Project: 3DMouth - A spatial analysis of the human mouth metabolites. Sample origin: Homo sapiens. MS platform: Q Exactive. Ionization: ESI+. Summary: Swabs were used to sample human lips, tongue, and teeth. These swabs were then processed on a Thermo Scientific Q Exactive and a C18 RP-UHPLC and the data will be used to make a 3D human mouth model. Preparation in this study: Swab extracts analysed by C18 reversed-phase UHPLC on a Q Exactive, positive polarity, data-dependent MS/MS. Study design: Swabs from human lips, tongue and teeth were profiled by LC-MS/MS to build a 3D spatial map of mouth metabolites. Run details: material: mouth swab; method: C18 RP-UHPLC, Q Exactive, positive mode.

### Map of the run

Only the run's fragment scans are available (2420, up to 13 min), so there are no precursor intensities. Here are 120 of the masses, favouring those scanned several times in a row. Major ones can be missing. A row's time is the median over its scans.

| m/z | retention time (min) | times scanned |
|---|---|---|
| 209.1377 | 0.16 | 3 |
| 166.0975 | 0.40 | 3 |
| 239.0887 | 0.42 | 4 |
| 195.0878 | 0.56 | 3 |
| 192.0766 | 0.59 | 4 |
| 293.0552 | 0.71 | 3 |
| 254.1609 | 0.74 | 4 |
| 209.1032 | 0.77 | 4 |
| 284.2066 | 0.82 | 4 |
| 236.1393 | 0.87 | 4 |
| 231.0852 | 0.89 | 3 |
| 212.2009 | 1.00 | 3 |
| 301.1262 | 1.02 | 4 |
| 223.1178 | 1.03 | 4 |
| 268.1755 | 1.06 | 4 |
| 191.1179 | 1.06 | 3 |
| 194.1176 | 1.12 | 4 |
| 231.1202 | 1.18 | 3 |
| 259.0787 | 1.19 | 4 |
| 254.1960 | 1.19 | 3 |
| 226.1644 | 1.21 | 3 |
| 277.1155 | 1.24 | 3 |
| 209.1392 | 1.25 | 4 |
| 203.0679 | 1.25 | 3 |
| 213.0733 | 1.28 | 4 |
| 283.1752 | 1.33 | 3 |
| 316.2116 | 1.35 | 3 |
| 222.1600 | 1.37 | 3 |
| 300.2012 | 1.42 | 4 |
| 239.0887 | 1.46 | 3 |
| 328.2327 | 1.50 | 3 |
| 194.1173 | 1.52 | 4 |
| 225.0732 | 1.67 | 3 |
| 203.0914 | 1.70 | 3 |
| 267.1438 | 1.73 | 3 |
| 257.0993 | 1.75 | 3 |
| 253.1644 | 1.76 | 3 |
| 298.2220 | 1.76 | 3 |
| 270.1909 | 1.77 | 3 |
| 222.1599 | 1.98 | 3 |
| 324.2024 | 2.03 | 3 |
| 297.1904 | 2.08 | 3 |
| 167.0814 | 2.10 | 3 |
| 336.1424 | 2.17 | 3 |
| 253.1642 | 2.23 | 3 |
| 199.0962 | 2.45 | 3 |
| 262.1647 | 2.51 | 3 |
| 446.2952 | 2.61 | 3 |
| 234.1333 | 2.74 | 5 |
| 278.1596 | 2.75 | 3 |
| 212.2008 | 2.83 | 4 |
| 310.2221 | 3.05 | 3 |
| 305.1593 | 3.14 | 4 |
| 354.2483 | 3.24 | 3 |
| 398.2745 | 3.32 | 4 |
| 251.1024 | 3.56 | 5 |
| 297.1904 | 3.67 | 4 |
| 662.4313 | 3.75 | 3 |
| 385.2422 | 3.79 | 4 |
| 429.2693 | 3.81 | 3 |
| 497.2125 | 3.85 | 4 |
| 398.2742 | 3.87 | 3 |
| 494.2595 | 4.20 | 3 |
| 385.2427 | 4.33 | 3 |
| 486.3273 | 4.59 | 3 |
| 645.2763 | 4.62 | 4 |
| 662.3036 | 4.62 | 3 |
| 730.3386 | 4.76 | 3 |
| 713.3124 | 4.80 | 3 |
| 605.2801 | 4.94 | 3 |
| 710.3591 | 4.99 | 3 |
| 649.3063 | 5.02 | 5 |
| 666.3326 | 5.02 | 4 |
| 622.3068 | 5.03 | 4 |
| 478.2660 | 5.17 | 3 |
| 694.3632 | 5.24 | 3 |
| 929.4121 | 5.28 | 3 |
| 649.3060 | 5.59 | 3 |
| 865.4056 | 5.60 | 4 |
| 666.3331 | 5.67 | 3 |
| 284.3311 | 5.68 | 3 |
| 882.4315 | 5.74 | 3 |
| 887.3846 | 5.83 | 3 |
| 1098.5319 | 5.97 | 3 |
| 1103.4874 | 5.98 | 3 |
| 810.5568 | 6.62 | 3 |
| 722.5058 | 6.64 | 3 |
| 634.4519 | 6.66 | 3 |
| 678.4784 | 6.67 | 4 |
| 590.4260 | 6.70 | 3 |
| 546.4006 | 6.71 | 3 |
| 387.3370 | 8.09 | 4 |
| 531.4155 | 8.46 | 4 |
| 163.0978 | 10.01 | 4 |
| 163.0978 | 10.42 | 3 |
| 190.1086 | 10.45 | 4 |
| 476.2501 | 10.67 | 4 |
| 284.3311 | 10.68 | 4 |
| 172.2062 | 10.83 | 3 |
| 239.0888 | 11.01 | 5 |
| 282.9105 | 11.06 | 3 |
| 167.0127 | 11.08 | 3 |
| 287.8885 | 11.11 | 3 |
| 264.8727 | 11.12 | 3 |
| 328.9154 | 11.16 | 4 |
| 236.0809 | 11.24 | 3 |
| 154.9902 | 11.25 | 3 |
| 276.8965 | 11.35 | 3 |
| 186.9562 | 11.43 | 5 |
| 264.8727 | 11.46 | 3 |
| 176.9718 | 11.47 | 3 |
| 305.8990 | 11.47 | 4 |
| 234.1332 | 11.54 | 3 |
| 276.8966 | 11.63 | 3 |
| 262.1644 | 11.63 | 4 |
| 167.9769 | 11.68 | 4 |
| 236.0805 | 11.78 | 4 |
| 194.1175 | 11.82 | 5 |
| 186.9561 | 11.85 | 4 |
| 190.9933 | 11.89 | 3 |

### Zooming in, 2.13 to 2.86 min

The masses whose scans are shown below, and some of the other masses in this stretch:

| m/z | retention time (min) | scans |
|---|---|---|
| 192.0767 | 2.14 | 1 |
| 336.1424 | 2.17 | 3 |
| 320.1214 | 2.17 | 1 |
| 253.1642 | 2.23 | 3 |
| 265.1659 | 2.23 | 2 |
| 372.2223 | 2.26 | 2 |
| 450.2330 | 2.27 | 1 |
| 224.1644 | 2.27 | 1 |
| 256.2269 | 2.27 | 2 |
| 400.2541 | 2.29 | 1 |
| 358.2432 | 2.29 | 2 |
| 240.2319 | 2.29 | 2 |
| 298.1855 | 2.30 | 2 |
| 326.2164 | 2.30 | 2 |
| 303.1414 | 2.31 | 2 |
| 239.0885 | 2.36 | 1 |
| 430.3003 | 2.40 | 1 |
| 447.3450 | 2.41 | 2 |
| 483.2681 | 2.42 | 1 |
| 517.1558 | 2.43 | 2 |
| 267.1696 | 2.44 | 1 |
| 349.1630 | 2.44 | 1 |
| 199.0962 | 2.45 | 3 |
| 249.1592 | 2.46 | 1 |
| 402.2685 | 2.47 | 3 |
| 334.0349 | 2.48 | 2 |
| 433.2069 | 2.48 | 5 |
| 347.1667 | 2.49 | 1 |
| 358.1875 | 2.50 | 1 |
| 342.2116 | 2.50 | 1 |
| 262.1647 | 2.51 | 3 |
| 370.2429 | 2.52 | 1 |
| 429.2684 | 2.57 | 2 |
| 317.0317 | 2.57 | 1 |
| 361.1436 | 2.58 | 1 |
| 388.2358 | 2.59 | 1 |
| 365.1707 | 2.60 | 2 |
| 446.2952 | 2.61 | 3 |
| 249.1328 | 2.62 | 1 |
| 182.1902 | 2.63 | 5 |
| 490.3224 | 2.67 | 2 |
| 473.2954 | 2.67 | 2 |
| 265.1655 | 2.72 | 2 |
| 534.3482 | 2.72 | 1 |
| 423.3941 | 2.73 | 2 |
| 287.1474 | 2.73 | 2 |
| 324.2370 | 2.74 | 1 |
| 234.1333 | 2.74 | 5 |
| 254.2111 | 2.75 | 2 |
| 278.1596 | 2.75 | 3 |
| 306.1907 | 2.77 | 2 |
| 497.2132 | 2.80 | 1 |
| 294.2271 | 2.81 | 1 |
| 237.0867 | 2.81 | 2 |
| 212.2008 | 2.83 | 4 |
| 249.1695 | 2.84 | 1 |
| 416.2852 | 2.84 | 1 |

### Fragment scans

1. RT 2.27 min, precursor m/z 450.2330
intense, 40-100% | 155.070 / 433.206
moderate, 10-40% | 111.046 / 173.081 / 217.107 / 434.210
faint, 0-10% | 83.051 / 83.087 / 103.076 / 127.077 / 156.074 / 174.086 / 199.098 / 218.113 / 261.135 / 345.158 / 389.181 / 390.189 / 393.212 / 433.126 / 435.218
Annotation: Losses from the precursor: NH3 to 433.206. [M+NH4]+ of C20H32O10, probably 1,4,7,14,17,20-hexaoxacyclohexacosane-8,13,21,26-tetrone, O=C1CCCCC(=O)OCCOCCOC(=O)CCCCC(=O)OCCOCCO1.
Ranked candidates for C20H32O10 [M+NH4]+: 1,4,7,14,17,20-hexaoxacyclohexacosane-8,13,21,26-tetrone, O=C1CCCCC(=O)OCCOCCOC(=O)CCCCC(=O)OCCOCCO1: 74% | something else: 26%

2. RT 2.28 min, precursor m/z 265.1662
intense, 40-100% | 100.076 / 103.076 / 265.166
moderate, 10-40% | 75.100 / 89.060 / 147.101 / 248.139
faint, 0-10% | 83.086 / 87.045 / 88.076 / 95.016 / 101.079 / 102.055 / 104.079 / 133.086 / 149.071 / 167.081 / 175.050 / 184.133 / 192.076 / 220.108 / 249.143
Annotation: Losses from the precursor: NH3 to 248.139. Best ion formula, uncertain: C13H21N4O2+. A better scan would help confirm this.

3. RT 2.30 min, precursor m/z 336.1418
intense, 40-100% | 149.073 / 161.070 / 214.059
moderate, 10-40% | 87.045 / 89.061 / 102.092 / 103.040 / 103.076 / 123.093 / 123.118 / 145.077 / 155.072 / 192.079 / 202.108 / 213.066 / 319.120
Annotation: Small ions: 123.093 C7H11N2+, 89.061 C4H9O2+, 87.045 C4H7O2+.

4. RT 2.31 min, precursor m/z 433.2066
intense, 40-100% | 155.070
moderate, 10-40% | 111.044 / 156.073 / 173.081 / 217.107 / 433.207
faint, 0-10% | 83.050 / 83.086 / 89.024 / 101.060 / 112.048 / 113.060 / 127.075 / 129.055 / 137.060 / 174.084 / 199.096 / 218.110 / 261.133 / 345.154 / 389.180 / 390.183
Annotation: Tentatively 1,4,7,14,17,20-hexaoxacyclohexacosane-8,13,21,26-tetrone, O=C1CCCCC(=O)OCCOCCOC(=O)CCCCC(=O)OCCOCCO1 (C20H32O10, [M+H]+). Class: Carboxylic acids and derivatives.
Ranked candidates for C20H32O10 [M+H]+: 1,4,7,14,17,20-hexaoxacyclohexacosane-8,13,21,26-tetrone, O=C1CCCCC(=O)OCCOCCOC(=O)CCCCC(=O)OCCOCCO1: 67% | something else: 33%

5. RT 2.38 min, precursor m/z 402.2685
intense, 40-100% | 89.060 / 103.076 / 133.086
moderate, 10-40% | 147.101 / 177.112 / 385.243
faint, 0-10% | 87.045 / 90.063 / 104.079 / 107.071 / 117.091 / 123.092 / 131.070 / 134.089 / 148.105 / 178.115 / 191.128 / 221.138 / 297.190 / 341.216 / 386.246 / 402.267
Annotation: Losses from the precursor: NH3 to 385.243. [M+NH4]+ of C17H36O9, probably COCCOCCOCCOCCOCCOCCOCCOCCO. Class: Organooxygen compounds.
Ranked candidates for C17H36O9 [M+NH4]+: COCCOCCOCCOCCOCCOCCOCCOCCO: 77% | something else: 23%

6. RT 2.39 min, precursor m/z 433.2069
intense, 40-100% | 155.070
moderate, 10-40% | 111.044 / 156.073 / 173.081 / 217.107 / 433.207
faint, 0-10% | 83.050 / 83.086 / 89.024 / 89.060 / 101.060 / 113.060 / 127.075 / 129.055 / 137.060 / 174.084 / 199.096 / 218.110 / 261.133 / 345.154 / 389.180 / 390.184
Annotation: Tentatively 1,4,7,14,17,20-hexaoxacyclohexacosane-8,13,21,26-tetrone, O=C1CCCCC(=O)OCCOCCOC(=O)CCCCC(=O)OCCOCCO1 (C20H32O10, [M+H]+). Class: Carboxylic acids and derivatives.
Ranked candidates for C20H32O10 [M+H]+: 1,4,7,14,17,20-hexaoxacyclohexacosane-8,13,21,26-tetrone, O=C1CCCCC(=O)OCCOCCOC(=O)CCCCC(=O)OCCOCCO1: 67% | something else: 33%

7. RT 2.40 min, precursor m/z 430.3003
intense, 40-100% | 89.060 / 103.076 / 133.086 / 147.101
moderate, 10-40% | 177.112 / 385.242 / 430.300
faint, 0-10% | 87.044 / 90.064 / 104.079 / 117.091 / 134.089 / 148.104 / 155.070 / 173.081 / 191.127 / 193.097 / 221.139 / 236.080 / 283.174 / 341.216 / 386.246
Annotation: Losses from the precursor: C2H7N to 385.242. Small ions: 89.060 C4H9O2+, 87.044 C4H7O2+. Commonly read as 89.060 (polyethylene glycol unit), though other structures fit.

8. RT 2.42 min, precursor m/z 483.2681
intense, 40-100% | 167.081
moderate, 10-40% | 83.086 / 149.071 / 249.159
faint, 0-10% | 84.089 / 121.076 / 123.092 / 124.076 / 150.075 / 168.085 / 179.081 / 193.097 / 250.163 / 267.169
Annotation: Small ions: 83.086 C6H11+. Tentative formulas, best first: C28H39N2O3S+, score 0.08.

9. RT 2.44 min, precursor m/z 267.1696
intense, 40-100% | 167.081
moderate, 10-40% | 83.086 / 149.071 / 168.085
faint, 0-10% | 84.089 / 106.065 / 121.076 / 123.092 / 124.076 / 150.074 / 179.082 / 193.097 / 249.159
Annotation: Best ion formula, uncertain: C14H23N2O3+.

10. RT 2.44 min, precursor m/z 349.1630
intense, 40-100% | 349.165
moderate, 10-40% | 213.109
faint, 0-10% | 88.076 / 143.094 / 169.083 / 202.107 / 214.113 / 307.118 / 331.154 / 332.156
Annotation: Losses from the precursor: H2O to 331.154. Small ions: 88.076 C4H10NO+. Tentative formulas, best first: C14H25N2O8+, score 0.46.

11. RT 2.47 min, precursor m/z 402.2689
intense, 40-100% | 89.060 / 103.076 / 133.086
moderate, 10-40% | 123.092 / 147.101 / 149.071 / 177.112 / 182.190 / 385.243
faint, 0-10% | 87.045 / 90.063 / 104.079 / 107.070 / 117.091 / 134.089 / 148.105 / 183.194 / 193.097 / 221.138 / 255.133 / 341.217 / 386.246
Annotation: Losses from the precursor: NH3 to 385.243. [M+NH4]+ of C17H36O9, probably COCCOCCOCCOCCOCCOCCOCCOCCO. Class: Organooxygen compounds.
Ranked candidates for C17H36O9 [M+NH4]+: COCCOCCOCCOCCOCCOCCOCCOCCO: 76% | something else: 24%

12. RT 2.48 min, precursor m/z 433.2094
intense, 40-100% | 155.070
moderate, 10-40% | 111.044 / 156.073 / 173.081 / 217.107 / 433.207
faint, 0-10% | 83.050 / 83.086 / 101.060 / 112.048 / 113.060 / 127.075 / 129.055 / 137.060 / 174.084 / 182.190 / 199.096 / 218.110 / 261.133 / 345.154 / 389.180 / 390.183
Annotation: Tentatively 1,4,7,14,17,20-hexaoxacyclohexacosane-8,13,21,26-tetrone, O=C1CCCCC(=O)OCCOCCOC(=O)CCCCC(=O)OCCOCCO1 (C20H32O10, [M+H]+). Class: Carboxylic acids and derivatives.
Ranked candidates for C20H32O10 [M+H]+: 1,4,7,14,17,20-hexaoxacyclohexacosane-8,13,21,26-tetrone, O=C1CCCCC(=O)OCCOCCOC(=O)CCCCC(=O)OCCOCCO1: 67% | something else: 33%

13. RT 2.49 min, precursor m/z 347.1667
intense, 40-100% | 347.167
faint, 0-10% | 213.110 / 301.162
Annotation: Losses from the precursor: CH2O2 to 301.162. Likely formula C14H28O8 ([M+Na]+, ion C14H28NaO8+). Another ion of the same compound would help confirm this.

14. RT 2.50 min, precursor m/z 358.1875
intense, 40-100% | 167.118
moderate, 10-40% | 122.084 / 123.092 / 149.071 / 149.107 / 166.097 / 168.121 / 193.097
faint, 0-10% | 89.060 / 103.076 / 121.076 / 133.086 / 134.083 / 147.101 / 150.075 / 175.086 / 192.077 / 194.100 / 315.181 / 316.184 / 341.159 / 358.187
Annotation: Likely formula C18H23N5O3 ([M+H]+, ion C18H24N5O3+).

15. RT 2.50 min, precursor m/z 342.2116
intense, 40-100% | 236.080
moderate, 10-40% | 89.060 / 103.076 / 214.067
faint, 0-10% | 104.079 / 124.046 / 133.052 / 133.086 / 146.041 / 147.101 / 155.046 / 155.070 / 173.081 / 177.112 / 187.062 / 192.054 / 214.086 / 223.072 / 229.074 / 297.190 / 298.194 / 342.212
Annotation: Appears at about the same time as scan 13, and the two masses fit one molecule, C14H28O8, as [M+Na]+ there and [M+NH4]+ here. So this ion is probably C14H32NO8+.

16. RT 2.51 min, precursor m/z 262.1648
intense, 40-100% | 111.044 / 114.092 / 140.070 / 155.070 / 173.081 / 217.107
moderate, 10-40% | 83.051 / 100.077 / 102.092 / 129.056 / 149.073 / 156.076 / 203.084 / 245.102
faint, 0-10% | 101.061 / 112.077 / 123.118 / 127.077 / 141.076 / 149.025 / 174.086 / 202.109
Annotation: Losses from the precursor: C2H7N to 217.107. Small ions: 123.118 C9H15+. Tentative formulas, best first: C12H24NO5+, score 0.51.

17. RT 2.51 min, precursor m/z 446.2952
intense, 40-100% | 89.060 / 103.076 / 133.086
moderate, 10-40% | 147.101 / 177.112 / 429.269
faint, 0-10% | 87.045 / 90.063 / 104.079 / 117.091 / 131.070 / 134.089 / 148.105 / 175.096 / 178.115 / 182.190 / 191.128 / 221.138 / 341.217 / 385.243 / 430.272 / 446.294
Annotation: Losses from the precursor: NH3 to 429.269. [M+NH4]+ of C19H40O10, probably nonaethylene glycol monomethyl ether, COCCOCCOCCOCCOCCOCCOCCOCCOCCO.
Ranked candidates for C19H40O10 [M+NH4]+: nonaethylene glycol monomethyl ether, COCCOCCOCCOCCOCCOCCOCCOCCOCCO: 73% | something else: 27%

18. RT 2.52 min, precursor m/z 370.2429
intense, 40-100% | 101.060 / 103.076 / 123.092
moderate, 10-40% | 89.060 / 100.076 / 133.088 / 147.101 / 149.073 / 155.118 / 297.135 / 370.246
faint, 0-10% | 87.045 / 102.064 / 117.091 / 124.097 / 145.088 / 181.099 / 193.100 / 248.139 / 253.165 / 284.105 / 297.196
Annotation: Likely formula C16H32O8 ([M+NH4]+, ion C16H36NO8+). A better scan would help confirm this.
Ranked candidates for C16H32O8 [M+NH4]+: CCC(=O)OCCOCCOCCOCCOCCOCCOC: 16% | COCCOCCOCCOCCOCCOCCOCC1CO1: 10% | COCCOCCOCCOCCOCCOCCOCCC=O: 7% | COCCOCCOCCOCCOCCOCCOCC(C)=O (in silico): 3% | something else: 64%

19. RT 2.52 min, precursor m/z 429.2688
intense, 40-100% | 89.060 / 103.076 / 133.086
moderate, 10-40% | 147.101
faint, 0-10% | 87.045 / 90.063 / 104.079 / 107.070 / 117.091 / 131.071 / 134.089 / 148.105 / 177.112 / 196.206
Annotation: Appears at about the same time as scan 17, and the two masses fit one molecule, C19H40O10, as [M+NH4]+ there and [M+H]+ here. [M+H]+ of C19H40O10, probably nonaethylene glycol monomethyl ether, COCCOCCOCCOCCOCCOCCOCCOCCOCCO. Class: Organooxygen compounds.
Ranked candidates for C19H40O10 [M+H]+: nonaethylene glycol monomethyl ether, COCCOCCOCCOCCOCCOCCOCCOCCOCCO: 76% | something else: 24%

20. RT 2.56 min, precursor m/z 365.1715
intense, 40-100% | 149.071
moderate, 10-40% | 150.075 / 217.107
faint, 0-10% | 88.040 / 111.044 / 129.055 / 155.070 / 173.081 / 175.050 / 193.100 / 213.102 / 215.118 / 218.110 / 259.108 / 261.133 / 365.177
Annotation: Best ion formula, uncertain: C18H25N2O6+. A better scan would help confirm this.

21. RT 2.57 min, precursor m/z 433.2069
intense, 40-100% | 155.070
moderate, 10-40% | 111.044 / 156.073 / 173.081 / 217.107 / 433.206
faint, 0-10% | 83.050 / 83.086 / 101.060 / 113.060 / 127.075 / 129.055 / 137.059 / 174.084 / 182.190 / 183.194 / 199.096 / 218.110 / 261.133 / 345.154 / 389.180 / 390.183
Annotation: Tentatively 1,4,7,14,17,20-hexaoxacyclohexacosane-8,13,21,26-tetrone, O=C1CCCCC(=O)OCCOCCOC(=O)CCCCC(=O)OCCOCCO1 (C20H32O10, [M+H]+). Class: Carboxylic acids and derivatives.
Ranked candidates for C20H32O10 [M+H]+: 1,4,7,14,17,20-hexaoxacyclohexacosane-8,13,21,26-tetrone, O=C1CCCCC(=O)OCCOCCOC(=O)CCCCC(=O)OCCOCCO1: 67% | something else: 33%

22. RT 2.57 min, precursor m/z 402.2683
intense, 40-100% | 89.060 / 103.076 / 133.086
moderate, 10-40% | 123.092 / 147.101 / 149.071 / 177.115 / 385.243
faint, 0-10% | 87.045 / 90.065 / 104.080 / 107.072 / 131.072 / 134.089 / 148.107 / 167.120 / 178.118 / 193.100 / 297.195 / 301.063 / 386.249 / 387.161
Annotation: Losses from the precursor: NH3 to 385.243. [M+NH4]+ of C17H36O9, probably COCCOCCOCCOCCOCCOCCOCCOCCO. Class: Organooxygen compounds.
Ranked candidates for C17H36O9 [M+NH4]+: COCCOCCOCCOCCOCCOCCOCCOCCO: 77% | something else: 23%

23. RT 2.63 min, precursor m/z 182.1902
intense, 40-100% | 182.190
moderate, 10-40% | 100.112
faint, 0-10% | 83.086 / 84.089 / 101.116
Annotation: The ion is C12H24N+.

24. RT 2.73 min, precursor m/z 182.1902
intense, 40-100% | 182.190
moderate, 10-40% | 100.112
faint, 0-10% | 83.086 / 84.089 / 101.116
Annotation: The ion is C12H24N+.

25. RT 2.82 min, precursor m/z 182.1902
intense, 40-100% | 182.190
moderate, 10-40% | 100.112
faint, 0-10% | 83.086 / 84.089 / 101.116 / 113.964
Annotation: The ion is C12H24N+. Class: Organonitrogen compounds.

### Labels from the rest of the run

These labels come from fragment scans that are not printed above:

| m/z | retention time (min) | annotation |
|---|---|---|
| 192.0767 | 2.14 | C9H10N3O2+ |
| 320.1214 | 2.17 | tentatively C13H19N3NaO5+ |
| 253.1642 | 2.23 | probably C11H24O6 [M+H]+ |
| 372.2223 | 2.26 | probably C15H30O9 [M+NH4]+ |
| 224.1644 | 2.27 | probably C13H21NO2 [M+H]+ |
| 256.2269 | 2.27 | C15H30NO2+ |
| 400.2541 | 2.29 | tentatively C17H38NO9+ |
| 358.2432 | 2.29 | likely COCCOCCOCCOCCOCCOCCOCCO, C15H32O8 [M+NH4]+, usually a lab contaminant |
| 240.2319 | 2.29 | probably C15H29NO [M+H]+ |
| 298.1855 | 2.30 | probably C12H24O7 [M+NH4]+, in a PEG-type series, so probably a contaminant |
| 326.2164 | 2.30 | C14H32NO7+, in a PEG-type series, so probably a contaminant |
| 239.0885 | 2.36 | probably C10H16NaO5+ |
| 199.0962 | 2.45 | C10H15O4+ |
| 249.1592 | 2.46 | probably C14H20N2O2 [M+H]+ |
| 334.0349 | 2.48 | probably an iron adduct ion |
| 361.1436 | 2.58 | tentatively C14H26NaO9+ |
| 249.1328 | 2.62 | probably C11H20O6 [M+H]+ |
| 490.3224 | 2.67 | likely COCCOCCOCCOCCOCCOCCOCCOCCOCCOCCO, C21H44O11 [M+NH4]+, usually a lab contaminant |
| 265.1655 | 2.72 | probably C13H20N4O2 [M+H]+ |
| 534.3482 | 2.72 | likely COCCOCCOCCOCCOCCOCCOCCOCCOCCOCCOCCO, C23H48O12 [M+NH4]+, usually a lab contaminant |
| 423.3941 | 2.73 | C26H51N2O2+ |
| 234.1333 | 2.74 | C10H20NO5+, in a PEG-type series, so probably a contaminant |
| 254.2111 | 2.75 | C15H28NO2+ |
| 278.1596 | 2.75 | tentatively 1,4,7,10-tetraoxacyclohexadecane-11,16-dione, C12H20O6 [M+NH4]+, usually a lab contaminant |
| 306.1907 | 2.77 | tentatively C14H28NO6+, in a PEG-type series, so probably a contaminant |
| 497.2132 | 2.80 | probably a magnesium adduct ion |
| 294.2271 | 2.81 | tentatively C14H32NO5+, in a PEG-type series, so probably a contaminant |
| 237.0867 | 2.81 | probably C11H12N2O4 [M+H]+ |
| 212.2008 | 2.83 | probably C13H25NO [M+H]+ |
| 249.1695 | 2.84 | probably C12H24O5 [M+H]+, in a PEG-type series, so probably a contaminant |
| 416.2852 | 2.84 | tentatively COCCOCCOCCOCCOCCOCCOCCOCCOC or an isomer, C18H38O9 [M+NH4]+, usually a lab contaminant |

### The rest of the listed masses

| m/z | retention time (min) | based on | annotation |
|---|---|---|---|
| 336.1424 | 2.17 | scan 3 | unknown |
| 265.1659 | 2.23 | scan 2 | tentatively C13H21N4O2+ |
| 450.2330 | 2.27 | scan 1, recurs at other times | likely 1,4,7,14,17,20-hexaoxacyclohexacosane-8,13,21,26-tetrone, C20H32O10 [M+NH4]+, usually a lab contaminant (perhaps background, or a peak's tail) |
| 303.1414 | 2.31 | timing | probably [M+Na]+ of the molecule that gives 298.1855 (C12H24O7), in a PEG-type series, so probably a contaminant |
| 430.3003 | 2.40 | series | likely a PEG-type polymer or detergent, one of a series 44.026 Da apart in neutral mass |
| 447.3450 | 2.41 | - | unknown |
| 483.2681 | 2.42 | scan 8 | unknown |
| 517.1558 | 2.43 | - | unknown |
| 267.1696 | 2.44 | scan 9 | tentatively C14H23N2O3+ |
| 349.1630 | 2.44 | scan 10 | unknown |
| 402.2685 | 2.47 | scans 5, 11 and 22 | likely COCCOCCOCCOCCOCCOCCOCCOCCO, C17H36O9 [M+NH4]+, usually a lab contaminant |
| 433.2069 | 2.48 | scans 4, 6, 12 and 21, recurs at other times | tentatively 1,4,7,14,17,20-hexaoxacyclohexacosane-8,13,21,26-tetrone, C20H32O10 [M+H]+, usually a lab contaminant (perhaps background, or a peak's tail) |
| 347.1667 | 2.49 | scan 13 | probably C14H28O8 [M+Na]+ |
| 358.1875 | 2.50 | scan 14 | probably C18H23N5O3 [M+H]+ |
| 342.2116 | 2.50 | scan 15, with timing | probably [M+NH4]+ of the molecule that gives 347.1667 (C14H28O8) |
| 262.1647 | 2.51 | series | likely a PEG-type polymer or detergent, one of a series 44.026 Da apart in neutral mass |
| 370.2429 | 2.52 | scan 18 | probably C16H32O8 [M+NH4]+, in a PEG-type series, so probably a contaminant |
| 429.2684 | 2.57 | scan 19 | likely nonaethylene glycol monomethyl ether, C19H40O10 [M+H]+, usually a lab contaminant |
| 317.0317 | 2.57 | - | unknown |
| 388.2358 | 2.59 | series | likely a PEG-type polymer or detergent, one of a series 44.026 Da apart in neutral mass |
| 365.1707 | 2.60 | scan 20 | tentatively C18H25N2O6+ |
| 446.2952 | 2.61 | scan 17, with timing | probably [M+NH4]+ of the molecule that gives 429.2684 (likely nonaethylene glycol monomethyl ether), usually a lab contaminant |
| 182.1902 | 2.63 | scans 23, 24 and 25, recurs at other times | C12H24N+ (perhaps background, or a peak's tail) |
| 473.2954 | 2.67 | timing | probably [M+H]+ of the molecule that gives 490.3224 (likely COCCOCCOCCOCCOCCOCCOCCOCCOCCOCCO), usually a lab contaminant |
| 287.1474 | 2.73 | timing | probably [M+Na]+ of the molecule that gives 265.1655 (C13H20N4O2) |
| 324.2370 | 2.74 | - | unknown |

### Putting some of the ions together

- At 2.30 min, 2 masses probably come from one molecule, C12H24O7, in a PEG-type series, so probably a contaminant: 298.1855 [M+NH4]+ and 303.1414 [M+Na]+.
- At 2.49 min, 2 masses probably come from one molecule, C14H28O8: 347.1667 [M+Na]+ and 342.2116 [M+NH4]+.
- At 2.57 min, 2 masses probably come from one molecule, likely nonaethylene glycol monomethyl ether (C19H40O10), usually a lab contaminant: 429.2684 [M+H]+ and 446.2952 [M+NH4]+.
- At 2.67 min, 2 masses probably come from one molecule, likely COCCOCCOCCOCCOCCOCCOCCOCCOCCOCCO (C21H44O11), usually a lab contaminant: 490.3224 [M+NH4]+ and 473.2954 [M+H]+.
- At 2.72 min, 2 masses probably come from one molecule, C13H20N4O2: 265.1655 [M+H]+ and 287.1474 [M+Na]+.